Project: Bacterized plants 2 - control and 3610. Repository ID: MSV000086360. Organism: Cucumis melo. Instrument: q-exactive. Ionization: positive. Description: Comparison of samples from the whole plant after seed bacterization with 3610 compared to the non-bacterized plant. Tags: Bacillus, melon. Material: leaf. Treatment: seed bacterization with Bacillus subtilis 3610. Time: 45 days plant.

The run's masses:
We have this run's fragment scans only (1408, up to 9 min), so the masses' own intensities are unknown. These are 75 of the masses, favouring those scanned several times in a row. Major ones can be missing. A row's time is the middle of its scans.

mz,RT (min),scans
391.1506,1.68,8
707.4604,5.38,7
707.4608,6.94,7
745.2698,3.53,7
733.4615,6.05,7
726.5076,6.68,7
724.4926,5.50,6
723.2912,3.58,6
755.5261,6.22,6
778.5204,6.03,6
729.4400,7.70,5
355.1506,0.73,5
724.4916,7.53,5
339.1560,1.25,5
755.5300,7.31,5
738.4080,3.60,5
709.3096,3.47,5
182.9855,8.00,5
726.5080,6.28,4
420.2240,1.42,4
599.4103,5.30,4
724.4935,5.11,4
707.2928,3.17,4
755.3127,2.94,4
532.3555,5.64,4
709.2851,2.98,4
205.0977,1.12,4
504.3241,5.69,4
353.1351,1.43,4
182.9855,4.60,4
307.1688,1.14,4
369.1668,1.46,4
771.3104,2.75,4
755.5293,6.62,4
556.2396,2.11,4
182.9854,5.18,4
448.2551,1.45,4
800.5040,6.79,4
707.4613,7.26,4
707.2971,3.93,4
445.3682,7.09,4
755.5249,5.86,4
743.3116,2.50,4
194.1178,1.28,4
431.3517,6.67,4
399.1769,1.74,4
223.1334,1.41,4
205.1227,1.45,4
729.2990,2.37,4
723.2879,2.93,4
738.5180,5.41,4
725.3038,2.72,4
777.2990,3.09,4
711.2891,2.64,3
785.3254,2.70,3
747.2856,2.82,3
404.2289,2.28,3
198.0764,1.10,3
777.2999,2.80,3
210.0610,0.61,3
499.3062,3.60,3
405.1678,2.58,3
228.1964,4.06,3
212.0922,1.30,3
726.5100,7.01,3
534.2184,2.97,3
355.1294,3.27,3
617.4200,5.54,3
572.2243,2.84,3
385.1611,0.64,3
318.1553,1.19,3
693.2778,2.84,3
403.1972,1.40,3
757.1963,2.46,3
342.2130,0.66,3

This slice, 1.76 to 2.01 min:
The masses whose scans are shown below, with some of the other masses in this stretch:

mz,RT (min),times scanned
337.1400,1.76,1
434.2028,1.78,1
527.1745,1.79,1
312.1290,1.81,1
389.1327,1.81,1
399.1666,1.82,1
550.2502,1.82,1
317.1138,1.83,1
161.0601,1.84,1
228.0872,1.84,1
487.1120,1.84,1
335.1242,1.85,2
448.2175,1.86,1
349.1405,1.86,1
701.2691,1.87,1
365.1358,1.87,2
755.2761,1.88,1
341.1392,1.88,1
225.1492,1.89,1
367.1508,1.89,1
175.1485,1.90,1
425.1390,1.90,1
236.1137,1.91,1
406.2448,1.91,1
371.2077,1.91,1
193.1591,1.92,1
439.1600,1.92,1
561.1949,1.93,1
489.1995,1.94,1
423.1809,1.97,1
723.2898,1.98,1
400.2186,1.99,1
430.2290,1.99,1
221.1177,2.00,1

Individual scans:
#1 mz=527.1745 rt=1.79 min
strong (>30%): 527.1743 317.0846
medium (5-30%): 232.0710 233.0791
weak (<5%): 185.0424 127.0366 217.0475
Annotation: Tentatively COc1cc(C=CCO)cc(OC)c1OC1OC(CO)C(O)C(O)C1OC1OCC(O)(CO)C1O or a related isomer (C22H32O13, [M+Na]+).
Structure candidates for C22H32O13 [M+Na]+, most likely first:
COc1cc(C=CCO)cc(OC)c1OC1OC(CO)C(O)C(O)C1OC1OCC(O)(CO)C1O 0.19
Tinosinen, COc1cc(C=CCO)cc(OC)c1OC1OC(CO)C(O)C(OC2OCC(O)(CO)C2O)C1O 0.16
COc1cc(C=CCO)cc(OC)c1OC1OC(CO)C(O)C(OC2OCC(O)(OC)C2O)C1O 0.04
something else 0.61
Fragment ions:
527.1743 precursor
317.0846 C11H18NaO9+
233.0791 C11H14NaO4+
232.0710 C11H13NaO4+•
185.0424 C6H10NaO5+
127.0366 C4H8NaO3+

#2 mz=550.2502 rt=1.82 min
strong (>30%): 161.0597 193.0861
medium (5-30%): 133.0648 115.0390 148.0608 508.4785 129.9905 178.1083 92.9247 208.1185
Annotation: Likely formula C24H36O13 ([M+NH4]+, ion C24H40NO13+).
Fragment ions:
208.1185 C8H18NO5+
193.0861 C11H13O3+
178.1083 C7H16NO4+
161.0597 C10H9O2+
133.0648 C9H9O+
115.0390 C5H7O3+

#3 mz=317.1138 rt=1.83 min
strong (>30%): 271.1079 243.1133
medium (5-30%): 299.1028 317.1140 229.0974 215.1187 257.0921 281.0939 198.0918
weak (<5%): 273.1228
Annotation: Composition C16H17N2O5+; not identified further.
Fragment ions:
317.1140 precursor
299.1028 C16H15N2O4+ loss of H2O
271.1079 C15H15N2O3+ loss of CH2O2
257.0921 C14H13N2O3+ loss of C2H4O2
243.1133 C14H15N2O2+ loss of C2H2O3
229.0974 C13H13N2O2+ loss of C3H4O3
215.1187 C13H15N2O+ loss of C3H2O4
198.0918 C13H12NO+ loss of C3H5NO4

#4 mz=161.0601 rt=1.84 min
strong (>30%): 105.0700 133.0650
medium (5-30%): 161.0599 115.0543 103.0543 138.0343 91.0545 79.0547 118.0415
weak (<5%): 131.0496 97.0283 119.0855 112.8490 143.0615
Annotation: Composition C10H9O2+; not identified further.
Fragment ions:
161.0599 precursor
133.0650 C9H9O+ loss of CO
115.0543 C9H7+ loss of CH2O2
105.0700 C8H9+ loss of C2O2
103.0543 C8H7+ loss of C2H2O2
91.0545 C7H7+ loss of C3H2O2
79.0547 C6H7+ loss of C4H2O2

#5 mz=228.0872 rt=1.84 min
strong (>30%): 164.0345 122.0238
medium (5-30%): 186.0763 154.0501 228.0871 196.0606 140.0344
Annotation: Likely formula C10H13NO5 ([M+H]+, ion C10H14NO5+).
Fragment ions:
228.0871 precursor
196.0606 C9H10NO4+ loss of CH4O
186.0763 C8H12NO4+ loss of C2H2O
164.0345 C8H6NO3+
154.0501 C7H8NO3+ loss of C3H6O2
140.0344 C6H6NO3+ loss of C4H8O2
122.0238 C6H4NO2+ loss of C4H10O3

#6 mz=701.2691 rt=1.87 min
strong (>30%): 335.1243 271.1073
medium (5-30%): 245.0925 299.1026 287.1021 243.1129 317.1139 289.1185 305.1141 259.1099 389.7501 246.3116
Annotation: Ion formula probably C32H45O17+. Another ion of the same compound would help confirm this. Much of the strong signal is not assigned to this ion.

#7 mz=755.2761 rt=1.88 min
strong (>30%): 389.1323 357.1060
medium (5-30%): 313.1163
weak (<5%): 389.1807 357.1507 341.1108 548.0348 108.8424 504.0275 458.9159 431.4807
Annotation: Formula candidates: C29H48N4O17P+, score 0.37. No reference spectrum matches.

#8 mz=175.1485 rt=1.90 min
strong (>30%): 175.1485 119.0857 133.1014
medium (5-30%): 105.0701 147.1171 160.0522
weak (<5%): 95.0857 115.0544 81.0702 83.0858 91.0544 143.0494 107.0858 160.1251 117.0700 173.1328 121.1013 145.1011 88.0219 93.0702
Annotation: Composition C13H19+; not identified further.
Structure candidates for C13H20O [M+H-H2O]+, most likely first:
2,5,5-trimethyl-1,3,6,7-tetrahydronaphthalen-2-ol, CC1(O)CC=C2C(=CCCC2(C)C)C1 0.12
CC1=CC2=CC(O)CC(C)(C)C2CC1 (in silico) 0.03
something else 0.85
Fragment ions:
175.1485 precursor
147.1171 C11H15+ loss of C2H4
133.1014 C10H13+ loss of C3H6
119.0857 C9H11+ loss of C4H8
107.0858 C8H11+ loss of C5H8
105.0701 C8H9+ loss of C5H10
95.0857 C7H11+ loss of C6H8
91.0544 C7H7+ loss of C6H12
83.0858 C6H11+ loss of C7H8
81.0702 C6H9+ loss of C7H10

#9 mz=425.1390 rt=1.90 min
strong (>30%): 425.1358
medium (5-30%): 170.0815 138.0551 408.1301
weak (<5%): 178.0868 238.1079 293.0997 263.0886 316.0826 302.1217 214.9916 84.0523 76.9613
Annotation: By mass alone: 170.0815 C8H12NO3+, 138.0551 C7H8NO2+. Formula candidates: C19H25N2O7S+, score 0.23. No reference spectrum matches.

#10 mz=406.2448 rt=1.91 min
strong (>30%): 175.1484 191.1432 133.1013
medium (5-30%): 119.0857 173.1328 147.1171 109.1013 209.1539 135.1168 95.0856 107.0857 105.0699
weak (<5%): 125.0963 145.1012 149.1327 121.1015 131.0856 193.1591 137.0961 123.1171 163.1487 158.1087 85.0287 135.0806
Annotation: Likely formula C19H32O8 ([M+NH4]+, ion C19H36NO8+).
Fragment ions:
209.1539 C13H21O2+ loss of C6H15NO6
191.1432 C13H19O+
175.1484 C13H19+
173.1328 C13H17+
149.1327 C11H17+
147.1171 C11H15+
145.1012 C11H13+
135.1168 C10H15+
133.1013 C10H13+
125.0963 C8H13O+
121.1015 C9H13+
119.0857 C9H11+
109.1013 C8H13+
107.0857 C8H11+
105.0699 C8H9+
95.0856 C7H11+

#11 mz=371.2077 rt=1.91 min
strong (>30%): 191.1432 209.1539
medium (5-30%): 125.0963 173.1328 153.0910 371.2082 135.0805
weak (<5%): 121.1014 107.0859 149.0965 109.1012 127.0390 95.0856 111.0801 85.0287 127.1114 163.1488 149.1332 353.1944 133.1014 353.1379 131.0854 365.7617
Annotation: Elutes with scan 10, and together they fit one molecule, C19H32O8, as [M+NH4]+ there and [M+H-H2O]+ here. So this ion is probably C19H31O7+.
Fragment ions:
371.2082 precursor
209.1539 C13H21O2+ loss of C6H10O5
191.1432 C13H19O+ loss of C6H12O6
173.1328 C13H17+ loss of C6H14O7
163.1488 C12H19+
153.0910 C9H13O2+
149.1332 C11H17+
149.0965 C10H13O+
135.0805 C9H11O+
133.1014 C10H13+
131.0854 C10H11+
127.0390 C6H7O3+
125.0963 C8H13O+
121.1014 C9H13+
111.0801 C7H11O+
109.1012 C8H13+
107.0859 C8H11+
95.0856 C7H11+
85.0287 C4H5O2+

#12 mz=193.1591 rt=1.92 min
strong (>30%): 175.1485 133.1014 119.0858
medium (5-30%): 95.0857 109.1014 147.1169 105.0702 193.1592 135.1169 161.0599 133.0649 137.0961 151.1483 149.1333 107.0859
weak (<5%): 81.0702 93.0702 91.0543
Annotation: Composition C13H21O+; not identified further.
Fragment ions:
193.1592 precursor
175.1485 C13H19+ loss of H2O
151.1483 C11H19+ loss of C2H2O
149.1333 C11H17+ loss of C2H4O
147.1169 C11H15+ loss of C2H6O
137.0961 C9H13O+ loss of C4H8
135.1169 C10H15+ loss of C3H6O
133.1014 C10H13+ loss of C3H8O
119.0858 C9H11+ loss of C4H10O
109.1014 C8H13+ loss of C5H8O
107.0859 C8H11+ loss of C5H10O
105.0702 C8H9+ loss of C5H12O
95.0857 C7H11+ loss of C6H10O
93.0702 C7H9+ loss of C6H12O
81.0702 C6H9+ loss of C7H12O

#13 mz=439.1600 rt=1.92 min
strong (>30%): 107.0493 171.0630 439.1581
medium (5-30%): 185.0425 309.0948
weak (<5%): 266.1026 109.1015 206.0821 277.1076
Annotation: Likely formula C19H28O10 ([M+Na]+, ion C19H28NaO10+).
Fragment ions:
439.1581 precursor
309.0948 C13H18NaO7+ loss of C6H10O3
185.0425 C6H10NaO5+
171.0630 C6H12NaO4+
107.0493 C7H7O+

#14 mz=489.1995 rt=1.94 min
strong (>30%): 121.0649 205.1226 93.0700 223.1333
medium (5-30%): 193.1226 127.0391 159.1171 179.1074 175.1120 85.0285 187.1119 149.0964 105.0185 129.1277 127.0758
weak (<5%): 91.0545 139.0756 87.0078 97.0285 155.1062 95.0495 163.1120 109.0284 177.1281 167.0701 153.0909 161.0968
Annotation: Composition C22H33O12+; not identified further.
Fragment ions:
223.1333 C13H19O3+
205.1226 C13H17O2+
193.1226 C12H17O2+
187.1119 C13H15O+
179.1074 C11H15O2+
175.1120 C12H15O+
159.1171 C12H15+
149.0964 C10H13O+
139.0756 C8H11O2+
129.1277 C8H17O+
127.0758 C7H11O2+
127.0391 C6H7O3+
121.0649 C8H9O+
105.0185 C3H5O4+
93.0700 C7H9+
91.0545 C7H7+
85.0285 C4H5O2+

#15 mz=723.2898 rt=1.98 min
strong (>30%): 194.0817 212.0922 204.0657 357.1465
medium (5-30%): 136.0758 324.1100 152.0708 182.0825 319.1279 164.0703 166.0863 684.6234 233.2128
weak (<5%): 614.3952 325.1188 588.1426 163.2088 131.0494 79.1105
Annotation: By mass alone: 152.0708 C8H10NO2+, 136.0758 C8H10NO+. Commonly read as 136.0758 (tyrosine immonium), though other structures fit. Formula: undetermined. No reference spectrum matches.

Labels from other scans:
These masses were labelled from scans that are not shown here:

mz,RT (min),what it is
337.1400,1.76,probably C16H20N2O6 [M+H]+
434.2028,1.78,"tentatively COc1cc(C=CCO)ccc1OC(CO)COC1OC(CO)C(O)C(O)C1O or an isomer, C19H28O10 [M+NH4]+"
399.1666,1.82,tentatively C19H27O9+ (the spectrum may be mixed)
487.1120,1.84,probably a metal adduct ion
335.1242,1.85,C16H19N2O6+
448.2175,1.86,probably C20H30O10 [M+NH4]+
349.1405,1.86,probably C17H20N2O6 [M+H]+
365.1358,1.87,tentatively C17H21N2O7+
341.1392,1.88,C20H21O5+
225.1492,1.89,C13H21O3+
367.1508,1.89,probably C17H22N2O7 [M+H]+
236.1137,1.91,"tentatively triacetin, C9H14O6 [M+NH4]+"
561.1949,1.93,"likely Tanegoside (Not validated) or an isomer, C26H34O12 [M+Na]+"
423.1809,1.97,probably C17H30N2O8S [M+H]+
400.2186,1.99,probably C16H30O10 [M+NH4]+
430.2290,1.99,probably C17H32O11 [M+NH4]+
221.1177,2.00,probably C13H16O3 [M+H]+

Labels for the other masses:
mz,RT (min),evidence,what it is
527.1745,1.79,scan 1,"tentatively COc1cc(C=CCO)cc(OC)c1OC1OC(CO)C(O)C(O)C1OC1OCC(O)(CO)C1O or an isomer, C22H32O13 [M+Na]+"
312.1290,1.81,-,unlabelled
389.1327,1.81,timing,probably [M+Na]+ of the molecule that gives 367.1508 (C17H22N2O7)
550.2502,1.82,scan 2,probably C24H36O13 [M+NH4]+
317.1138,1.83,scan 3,C16H17N2O5+
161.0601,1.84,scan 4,C10H9O2+
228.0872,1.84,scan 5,probably C10H13NO5 [M+H]+
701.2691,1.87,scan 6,tentatively C32H45O17+ (the spectrum may be mixed)
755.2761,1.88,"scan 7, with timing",probably [2M+Na]+ of the molecule that gives 367.1508 (C17H22N2O7)
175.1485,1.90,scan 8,C13H19+
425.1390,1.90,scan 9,unlabelled
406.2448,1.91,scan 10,probably C19H32O8 [M+NH4]+
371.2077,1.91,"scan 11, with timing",probably [M+H-H2O]+ of the molecule that gives 406.2448 (C19H32O8)
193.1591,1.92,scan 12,C13H21O+
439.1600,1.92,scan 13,probably C19H28O10 [M+Na]+
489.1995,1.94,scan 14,C22H33O12+
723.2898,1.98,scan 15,unlabelled

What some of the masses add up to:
- At 1.89 min, 3 masses probably come from one molecule, C17H22N2O7: 367.1508 [M+H]+, 389.1327 [M+Na]+ and 755.2761 [2M+Na]+.
- At 1.91 min, 2 masses probably come from one molecule, C19H32O8: 406.2448 [M+NH4]+ and 371.2077 [M+H-H2O]+.